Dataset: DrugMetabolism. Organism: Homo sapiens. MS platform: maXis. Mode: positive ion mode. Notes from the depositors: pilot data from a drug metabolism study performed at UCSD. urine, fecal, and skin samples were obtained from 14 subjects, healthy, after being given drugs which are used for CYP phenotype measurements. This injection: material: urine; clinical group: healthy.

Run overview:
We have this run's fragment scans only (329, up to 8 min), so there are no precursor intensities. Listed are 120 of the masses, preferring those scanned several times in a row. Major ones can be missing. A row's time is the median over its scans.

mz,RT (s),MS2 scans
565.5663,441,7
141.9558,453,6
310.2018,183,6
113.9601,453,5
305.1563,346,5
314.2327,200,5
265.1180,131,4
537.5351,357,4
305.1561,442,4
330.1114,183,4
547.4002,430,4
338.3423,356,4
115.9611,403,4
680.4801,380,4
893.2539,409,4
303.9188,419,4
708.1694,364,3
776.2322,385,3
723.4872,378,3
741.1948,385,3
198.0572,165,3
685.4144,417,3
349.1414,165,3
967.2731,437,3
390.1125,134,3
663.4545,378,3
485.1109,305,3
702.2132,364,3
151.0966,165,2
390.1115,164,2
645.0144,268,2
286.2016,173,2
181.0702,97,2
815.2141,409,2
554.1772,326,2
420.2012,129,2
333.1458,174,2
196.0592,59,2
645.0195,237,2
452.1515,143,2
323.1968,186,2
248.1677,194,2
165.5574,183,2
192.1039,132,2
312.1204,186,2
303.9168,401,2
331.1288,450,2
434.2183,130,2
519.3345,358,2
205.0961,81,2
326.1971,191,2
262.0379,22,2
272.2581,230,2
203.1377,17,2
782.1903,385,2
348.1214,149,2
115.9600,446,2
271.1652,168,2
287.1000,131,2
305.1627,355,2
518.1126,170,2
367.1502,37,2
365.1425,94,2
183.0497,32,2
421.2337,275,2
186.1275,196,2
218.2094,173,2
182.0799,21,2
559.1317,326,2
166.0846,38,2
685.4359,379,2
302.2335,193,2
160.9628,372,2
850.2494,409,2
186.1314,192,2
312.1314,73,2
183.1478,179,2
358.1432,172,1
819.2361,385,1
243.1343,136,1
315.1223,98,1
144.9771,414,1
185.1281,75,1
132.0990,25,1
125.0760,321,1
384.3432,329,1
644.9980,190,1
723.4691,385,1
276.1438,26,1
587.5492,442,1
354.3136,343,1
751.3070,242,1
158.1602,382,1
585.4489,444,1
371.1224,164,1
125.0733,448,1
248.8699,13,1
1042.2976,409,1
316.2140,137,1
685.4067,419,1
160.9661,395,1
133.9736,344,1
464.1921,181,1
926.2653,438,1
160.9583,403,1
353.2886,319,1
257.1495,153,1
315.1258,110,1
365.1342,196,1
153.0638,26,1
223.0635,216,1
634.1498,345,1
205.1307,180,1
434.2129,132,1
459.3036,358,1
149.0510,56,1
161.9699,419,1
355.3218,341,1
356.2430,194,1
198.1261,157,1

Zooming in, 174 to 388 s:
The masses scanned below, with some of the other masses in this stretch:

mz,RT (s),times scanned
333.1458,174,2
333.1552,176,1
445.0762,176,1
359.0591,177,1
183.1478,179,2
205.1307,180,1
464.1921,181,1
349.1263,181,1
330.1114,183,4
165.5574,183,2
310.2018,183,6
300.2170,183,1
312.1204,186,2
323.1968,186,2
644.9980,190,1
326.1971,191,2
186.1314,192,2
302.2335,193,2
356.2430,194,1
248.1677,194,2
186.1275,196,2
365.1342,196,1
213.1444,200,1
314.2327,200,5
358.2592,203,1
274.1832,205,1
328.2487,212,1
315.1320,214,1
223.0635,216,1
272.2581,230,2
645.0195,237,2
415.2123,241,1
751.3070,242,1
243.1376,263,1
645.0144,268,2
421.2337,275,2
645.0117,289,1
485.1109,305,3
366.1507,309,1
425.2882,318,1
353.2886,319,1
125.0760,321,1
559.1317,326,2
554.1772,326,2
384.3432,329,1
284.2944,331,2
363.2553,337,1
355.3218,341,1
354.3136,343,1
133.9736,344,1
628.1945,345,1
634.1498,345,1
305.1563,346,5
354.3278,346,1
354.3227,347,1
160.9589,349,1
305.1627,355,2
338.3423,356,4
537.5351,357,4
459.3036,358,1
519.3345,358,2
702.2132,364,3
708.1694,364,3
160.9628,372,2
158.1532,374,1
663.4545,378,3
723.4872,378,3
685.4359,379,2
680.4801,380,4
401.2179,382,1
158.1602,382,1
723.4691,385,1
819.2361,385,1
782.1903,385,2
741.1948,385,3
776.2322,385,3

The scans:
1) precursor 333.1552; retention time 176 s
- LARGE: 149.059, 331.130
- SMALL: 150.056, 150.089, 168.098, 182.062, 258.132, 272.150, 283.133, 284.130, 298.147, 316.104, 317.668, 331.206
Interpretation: Tentative composition C16H21N4O4+. The call may need more than this one scan. Much of the strong signal is not assigned to this ion.

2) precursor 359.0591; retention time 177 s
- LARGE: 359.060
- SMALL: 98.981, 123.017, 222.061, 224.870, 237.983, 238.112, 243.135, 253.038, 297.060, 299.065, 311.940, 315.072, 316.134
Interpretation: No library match. No formula scored well.

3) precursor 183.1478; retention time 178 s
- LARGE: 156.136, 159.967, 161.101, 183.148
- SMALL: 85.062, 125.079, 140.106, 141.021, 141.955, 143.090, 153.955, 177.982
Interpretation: The ion is C10H19N2O+. A better scan would help confirm this. Much of the strong signal is not assigned to this ion.

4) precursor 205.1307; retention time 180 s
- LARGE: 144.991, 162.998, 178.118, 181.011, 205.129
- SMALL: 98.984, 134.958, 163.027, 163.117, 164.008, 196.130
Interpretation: The ion is C10H18N2NaO+. A better scan would help confirm this.

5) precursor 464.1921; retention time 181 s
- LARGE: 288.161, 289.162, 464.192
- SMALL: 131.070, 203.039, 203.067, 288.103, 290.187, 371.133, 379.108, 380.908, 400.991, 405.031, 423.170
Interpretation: Ion C23H30NO9+, likely [M+H]+ of C23H29NO9; structure open. (p = 0.92). Likely class: Organooxygen compounds. A better scan would help confirm this.
Annotated peaks:
- 464.192 = C23H30NO9+ (precursor)
- 371.133 = C17H23O9+
- 288.161 = C17H22NO3+
- 203.067 = C12H11O3+
- 131.070 = C6H11O3+
Possible structures for C23H29NO9 [M+H]+ (probability):
- COc1cc(C=CC=CC(=O)N2CCCCC2)ccc1OC1OC(C(=O)O)C(O)C(O)C1O (in silico) 19%
- COc1ccc(C=CC=CC(=O)N2CCCCC2)cc1OC1OC(C(=O)O)C(O)C(O)C1O (in silico) 3%
- other 78%

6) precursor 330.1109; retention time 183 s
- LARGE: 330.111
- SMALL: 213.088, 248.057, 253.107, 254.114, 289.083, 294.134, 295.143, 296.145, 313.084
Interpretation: Tentative composition C16H17ClN5O+. (p = 0.63).
Annotated peaks:
- 330.111 = C16H17ClN5O+ (precursor)
- 313.084 = C16H14ClN4O+
- 294.134 = C16H16N5O+
- 289.083 = C14H14ClN4O+
- 253.107 = C14H13N4O+
- 248.057 = C12H11ClN3O+

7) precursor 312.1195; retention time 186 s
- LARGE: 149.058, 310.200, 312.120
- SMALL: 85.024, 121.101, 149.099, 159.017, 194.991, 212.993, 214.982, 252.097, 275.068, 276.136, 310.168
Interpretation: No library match. No formula scored well. Neutral losses: C2H4O2 to 252.097. Low-mass fragments fit 121.101 C9H13+.

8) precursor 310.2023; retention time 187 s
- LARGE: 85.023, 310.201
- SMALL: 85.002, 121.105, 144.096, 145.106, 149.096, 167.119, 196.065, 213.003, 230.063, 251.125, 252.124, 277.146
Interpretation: Tentative composition C17H28NO4+. A better scan would help confirm this.

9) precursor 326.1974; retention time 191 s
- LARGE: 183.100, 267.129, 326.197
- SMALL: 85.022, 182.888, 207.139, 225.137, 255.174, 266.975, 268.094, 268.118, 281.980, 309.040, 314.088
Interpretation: Tentative composition C17H28NO5+. A better scan would help confirm this.

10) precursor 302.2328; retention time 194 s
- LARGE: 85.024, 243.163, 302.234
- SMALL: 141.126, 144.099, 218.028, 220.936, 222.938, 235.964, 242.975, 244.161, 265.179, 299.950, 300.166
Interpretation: Tentative composition C16H32NO4+. A better scan would help confirm this.

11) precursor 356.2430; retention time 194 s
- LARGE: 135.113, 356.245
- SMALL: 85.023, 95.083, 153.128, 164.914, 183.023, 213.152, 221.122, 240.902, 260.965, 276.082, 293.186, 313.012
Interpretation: Tentative composition C19H34NO5+. A better scan would help confirm this.

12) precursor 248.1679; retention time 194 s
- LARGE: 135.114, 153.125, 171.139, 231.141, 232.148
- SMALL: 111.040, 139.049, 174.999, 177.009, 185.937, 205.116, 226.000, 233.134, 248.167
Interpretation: Tentative composition C12H26NO2S+. Another ion of the same compound would help confirm this. (p = 0.72).
Annotated peaks:
- 248.167 = C12H26NO2S+ (precursor)
- 231.141 = C12H23O2S+
- 171.139 = C10H19O2+
- 153.125 = C10H17O+

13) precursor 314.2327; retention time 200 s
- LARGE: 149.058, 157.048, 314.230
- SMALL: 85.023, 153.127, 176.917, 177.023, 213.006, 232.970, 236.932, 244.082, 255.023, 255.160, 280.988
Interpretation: The ion is C17H32NO4+. (p = 0.98). Likely class: Fatty Acyls. A better scan would help confirm this.
Annotated peaks:
- 314.230 = C17H32NO4+ (precursor)
- 255.160 = C14H23O4+
- 157.048 = C7H9O4+
- 153.127 = C10H17O+
- 149.058 = C9H9O2+

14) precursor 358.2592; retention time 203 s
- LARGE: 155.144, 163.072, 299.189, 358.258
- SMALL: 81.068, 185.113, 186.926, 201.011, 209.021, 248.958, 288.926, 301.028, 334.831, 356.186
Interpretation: The ion is C19H36NO5+. A better scan would help confirm this.

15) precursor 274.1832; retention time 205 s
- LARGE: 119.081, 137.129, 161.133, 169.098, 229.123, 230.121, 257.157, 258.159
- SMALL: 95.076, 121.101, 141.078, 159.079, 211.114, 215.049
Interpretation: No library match. No formula scored well. Neutral losses: NH3 to 257.157, C2H7N to 229.123.

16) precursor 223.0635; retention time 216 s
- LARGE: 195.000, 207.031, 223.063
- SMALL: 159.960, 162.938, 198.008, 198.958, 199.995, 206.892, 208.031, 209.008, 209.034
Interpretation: Reads as siloxane background ion. A better scan would help confirm this. (p = 0.93)

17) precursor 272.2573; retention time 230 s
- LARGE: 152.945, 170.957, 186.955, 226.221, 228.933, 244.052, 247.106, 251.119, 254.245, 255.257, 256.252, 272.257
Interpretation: Tentative composition C16H34NO2+.

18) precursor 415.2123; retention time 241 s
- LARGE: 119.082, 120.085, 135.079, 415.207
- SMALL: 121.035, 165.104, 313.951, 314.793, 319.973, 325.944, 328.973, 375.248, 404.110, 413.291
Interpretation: Tentative composition C24H31O6+. Much of the strong signal is not assigned to this ion.

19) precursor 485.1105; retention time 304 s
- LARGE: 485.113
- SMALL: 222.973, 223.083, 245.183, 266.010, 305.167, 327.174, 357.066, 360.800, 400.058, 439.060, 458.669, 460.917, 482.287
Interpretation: Tentative composition C23H21F3N2NaO3S+. Another ion of the same compound would help confirm this.

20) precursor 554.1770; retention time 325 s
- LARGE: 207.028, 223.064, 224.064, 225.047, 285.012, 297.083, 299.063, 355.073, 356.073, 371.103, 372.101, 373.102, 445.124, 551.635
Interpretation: Reads as siloxane background ion. (p = 0.95)

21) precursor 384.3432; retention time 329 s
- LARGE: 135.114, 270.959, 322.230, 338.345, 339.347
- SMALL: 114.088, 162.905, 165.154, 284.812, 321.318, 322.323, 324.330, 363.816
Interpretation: The ion is C23H46NO3+. A better scan would help confirm this.

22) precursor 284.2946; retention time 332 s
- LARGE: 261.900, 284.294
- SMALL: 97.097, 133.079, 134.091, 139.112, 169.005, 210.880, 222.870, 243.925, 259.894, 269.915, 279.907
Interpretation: Tentative composition C18H38NO+. A better scan would help confirm this.

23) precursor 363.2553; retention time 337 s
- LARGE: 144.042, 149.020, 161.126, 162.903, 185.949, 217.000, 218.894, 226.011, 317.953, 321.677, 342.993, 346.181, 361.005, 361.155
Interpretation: Tentative composition C22H35O4+. A better scan would help confirm this. Much of the strong signal is not assigned to this ion.

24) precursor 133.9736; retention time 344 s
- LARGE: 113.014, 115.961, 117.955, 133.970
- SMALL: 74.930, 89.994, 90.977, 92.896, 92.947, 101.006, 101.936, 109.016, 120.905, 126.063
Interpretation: Reads as inorganic or metal-containing ion. (p = 0.80)

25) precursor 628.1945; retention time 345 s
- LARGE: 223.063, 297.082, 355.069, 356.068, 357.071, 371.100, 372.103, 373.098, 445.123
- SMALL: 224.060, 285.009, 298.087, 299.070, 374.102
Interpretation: Reads as siloxane background ion. (p = 0.95)

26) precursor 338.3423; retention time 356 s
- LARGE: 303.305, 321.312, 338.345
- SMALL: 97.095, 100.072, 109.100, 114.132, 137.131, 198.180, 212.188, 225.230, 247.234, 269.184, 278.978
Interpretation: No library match. No formula scored well. Neutral losses: NH3 to 321.312, H2O + NH3 to 303.305.

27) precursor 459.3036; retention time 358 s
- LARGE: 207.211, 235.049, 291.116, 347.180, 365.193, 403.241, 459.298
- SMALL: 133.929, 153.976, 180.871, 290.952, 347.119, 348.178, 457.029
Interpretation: Tentative composition C30H39N2O2+. A better scan would help confirm this.

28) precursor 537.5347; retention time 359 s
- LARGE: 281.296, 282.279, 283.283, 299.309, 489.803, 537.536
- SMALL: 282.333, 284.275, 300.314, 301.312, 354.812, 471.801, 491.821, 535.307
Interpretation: Tentatively N-[2-(hexadecanoylamino)ethyl]hexadecanamide, CCCCCCCCCCCCCCCC(=O)NCCNC(=O)CCCCCCCCCCCCCCC or a related isomer (C34H68N2O2, [M+H]+). (p = 0.68). Likely class: Fatty Acyls.
Annotated peaks:
- 537.536 = C34H69N2O2+ (precursor)
- 282.279 = C18H36NO+
- 281.296 = C18H37N2+

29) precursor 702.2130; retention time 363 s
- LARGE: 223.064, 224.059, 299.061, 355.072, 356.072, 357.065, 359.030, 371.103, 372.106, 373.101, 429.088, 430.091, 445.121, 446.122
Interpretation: Reads as siloxane background ion. (p = 0.95)

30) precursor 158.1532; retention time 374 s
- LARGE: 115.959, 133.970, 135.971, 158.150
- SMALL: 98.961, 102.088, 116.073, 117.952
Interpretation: Reads as inorganic or metal-containing ion. A better scan would help confirm this. (p = 0.73)

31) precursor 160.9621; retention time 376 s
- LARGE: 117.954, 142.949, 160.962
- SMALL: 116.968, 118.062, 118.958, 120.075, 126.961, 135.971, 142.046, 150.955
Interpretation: Reads as inorganic or metal-containing ion. A better scan would help confirm this. (p = 0.77)

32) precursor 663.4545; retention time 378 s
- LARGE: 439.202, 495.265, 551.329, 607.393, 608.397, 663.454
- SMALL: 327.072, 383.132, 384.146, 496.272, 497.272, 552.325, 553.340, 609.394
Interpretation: [M+H]+, C42H63O4P, CC(C)(C)c1ccc(OP(=O)(Oc2ccc(C(C)(C)C)cc2C(C)(C)C)Oc2ccc(C(C)(C)C)cc2C(C)(C)C)c(C(C)(C)C)c1, Tris(2,4-di-tert-butylphenyl)phosphate [level 2] A positional isomer or stereoisomer could give the same spectrum. Belongs to Organic phosphoric acids and derivatives.
Annotated peaks:
- 663.454 = C42H64O4P+ (precursor)
- 607.393 = C38H56O4P+
- 553.340 = C34H50O4P+
- 551.329 = C34H48O4P+
- 495.265 = C30H40O4P+
- 439.202 = C26H32O4P+

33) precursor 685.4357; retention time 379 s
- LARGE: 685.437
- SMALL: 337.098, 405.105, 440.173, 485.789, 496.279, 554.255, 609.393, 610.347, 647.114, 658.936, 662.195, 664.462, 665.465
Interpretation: Appears at about the same time as scan 32, and together they fit one molecule, C42H63O4P, as [M+H]+ there and [M+Na]+ here. So this ion is probably C42H63NaO4P+.

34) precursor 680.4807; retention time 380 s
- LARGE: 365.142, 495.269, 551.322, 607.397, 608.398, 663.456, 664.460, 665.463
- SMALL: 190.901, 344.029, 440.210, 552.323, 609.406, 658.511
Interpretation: Appears at about the same time as scan 32, and the two masses fit one molecule, C42H63O4P, as [M+H]+ there and [M+NH4]+ here. Tentatively Tris(2,4-di-tert-butylphenyl)phosphate, CC(C)(C)c1ccc(OP(=O)(Oc2ccc(C(C)(C)C)cc2C(C)(C)C)Oc2ccc(C(C)(C)C)cc2C(C)(C)C)c(C(C)(C)C)c1 (C42H63O4P, [M+NH4]+). (p = 0.62).
Annotated peaks:
- 663.456 = C42H64O4P+
- 609.406 = C38H58O4P+
- 551.322 = C34H48O4P+
- 495.269 = C30H40O4P+
Possible structures for C42H63O4P [M+NH4]+ (probability):
- Tris(2,4-di-tert-butylphenyl)phosphate, CC(C)(C)c1ccc(OP(=O)(Oc2ccc(C(C)(C)C)cc2C(C)(C)C)Oc2ccc(C(C)(C)C)cc2C(C)(C)C)c(C(C)(C)C)c1 62%
- other 38%

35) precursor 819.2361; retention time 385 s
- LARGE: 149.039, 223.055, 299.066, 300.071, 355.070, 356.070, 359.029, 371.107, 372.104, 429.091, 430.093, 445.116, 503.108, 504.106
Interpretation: Reads as siloxane background ion. A better scan would help confirm this. (p = 0.93)

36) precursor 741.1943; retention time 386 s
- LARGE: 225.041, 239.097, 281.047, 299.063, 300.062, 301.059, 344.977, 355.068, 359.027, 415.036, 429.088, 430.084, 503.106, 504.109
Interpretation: Reads as siloxane background ion. (p = 0.95)

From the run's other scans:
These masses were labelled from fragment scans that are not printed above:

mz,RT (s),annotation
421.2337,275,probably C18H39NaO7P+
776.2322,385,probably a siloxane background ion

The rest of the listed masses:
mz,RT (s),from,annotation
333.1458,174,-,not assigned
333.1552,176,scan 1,tentatively C16H21N4O4+ (the spectrum may be mixed)
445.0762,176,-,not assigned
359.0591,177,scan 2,not assigned
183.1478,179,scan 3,probably C10H19N2O+ (the spectrum may be mixed)
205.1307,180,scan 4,probably C10H18N2NaO+
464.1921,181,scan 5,probably C23H29NO9 [M+H]+
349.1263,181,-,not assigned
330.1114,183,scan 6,tentatively C16H17ClN5O+
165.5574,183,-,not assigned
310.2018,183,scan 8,tentatively C17H28NO4+
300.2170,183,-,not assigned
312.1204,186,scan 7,not assigned
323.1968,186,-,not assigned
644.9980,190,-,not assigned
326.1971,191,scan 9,tentatively C17H28NO5+
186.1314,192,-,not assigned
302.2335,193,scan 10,tentatively C16H32NO4+
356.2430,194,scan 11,tentatively C19H34NO5+
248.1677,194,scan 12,tentatively C12H26NO2S+
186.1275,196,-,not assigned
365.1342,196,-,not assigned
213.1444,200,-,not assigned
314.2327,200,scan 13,probably C17H32NO4+
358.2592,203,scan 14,probably C19H36NO5+
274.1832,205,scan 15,not assigned
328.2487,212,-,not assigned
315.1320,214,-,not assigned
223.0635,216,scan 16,probably a siloxane background ion
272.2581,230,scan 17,tentatively C16H34NO2+
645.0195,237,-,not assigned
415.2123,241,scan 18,tentatively C24H31O6+ (the spectrum may be mixed)
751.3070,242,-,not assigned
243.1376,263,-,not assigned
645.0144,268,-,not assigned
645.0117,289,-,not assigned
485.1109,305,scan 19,tentatively C23H21F3N2NaO3S+
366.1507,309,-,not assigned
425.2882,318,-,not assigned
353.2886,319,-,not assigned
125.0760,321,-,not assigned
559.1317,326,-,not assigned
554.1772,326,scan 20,probably a siloxane background ion
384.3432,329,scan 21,probably C23H46NO3+
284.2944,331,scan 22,tentatively C18H38NO+
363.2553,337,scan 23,tentatively C22H35O4+ (the spectrum may be mixed)
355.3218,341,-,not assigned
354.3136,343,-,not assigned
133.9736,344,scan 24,probably an inorganic or metal-containing ion
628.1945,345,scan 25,probably a siloxane background ion
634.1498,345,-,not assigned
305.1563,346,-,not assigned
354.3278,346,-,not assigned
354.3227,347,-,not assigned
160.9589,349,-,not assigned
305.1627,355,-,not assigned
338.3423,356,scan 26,not assigned
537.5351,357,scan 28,"tentatively N-[2-(hexadecanoylamino)ethyl]hexadecanamide or an isomer, C34H68N2O2 [M+H]+, usually a lab contaminant"
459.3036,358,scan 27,tentatively C30H39N2O2+
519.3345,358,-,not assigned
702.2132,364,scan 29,probably a siloxane background ion
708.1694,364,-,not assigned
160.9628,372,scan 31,probably an inorganic or metal-containing ion
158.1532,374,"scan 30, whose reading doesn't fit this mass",not assigned
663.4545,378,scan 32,"putatively Tris(2,4-di-tert-butylphenyl)phosphate, C42H63O4P [M+H]+, usually a lab contaminant"
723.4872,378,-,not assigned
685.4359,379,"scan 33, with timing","probably [M+Na]+ of the molecule that gives 663.4545 (putatively Tris(2,4-di-tert-butylphenyl)phosphate), usually a lab contaminant"
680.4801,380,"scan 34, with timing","probably [M+NH4]+ of the molecule that gives 663.4545 (putatively Tris(2,4-di-tert-butylphenyl)phosphate), usually a lab contaminant"
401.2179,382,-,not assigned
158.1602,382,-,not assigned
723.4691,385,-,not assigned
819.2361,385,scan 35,probably a siloxane background ion
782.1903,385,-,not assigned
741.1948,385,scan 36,probably a siloxane background ion

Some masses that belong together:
- At 378 s, 3 masses probably come from one molecule, putatively Tris(2,4-di-tert-butylphenyl)phosphate (C42H63O4P), usually a lab contaminant: 663.4545 [M+H]+, 685.4359 [M+Na]+ and 680.4801 [M+NH4]+.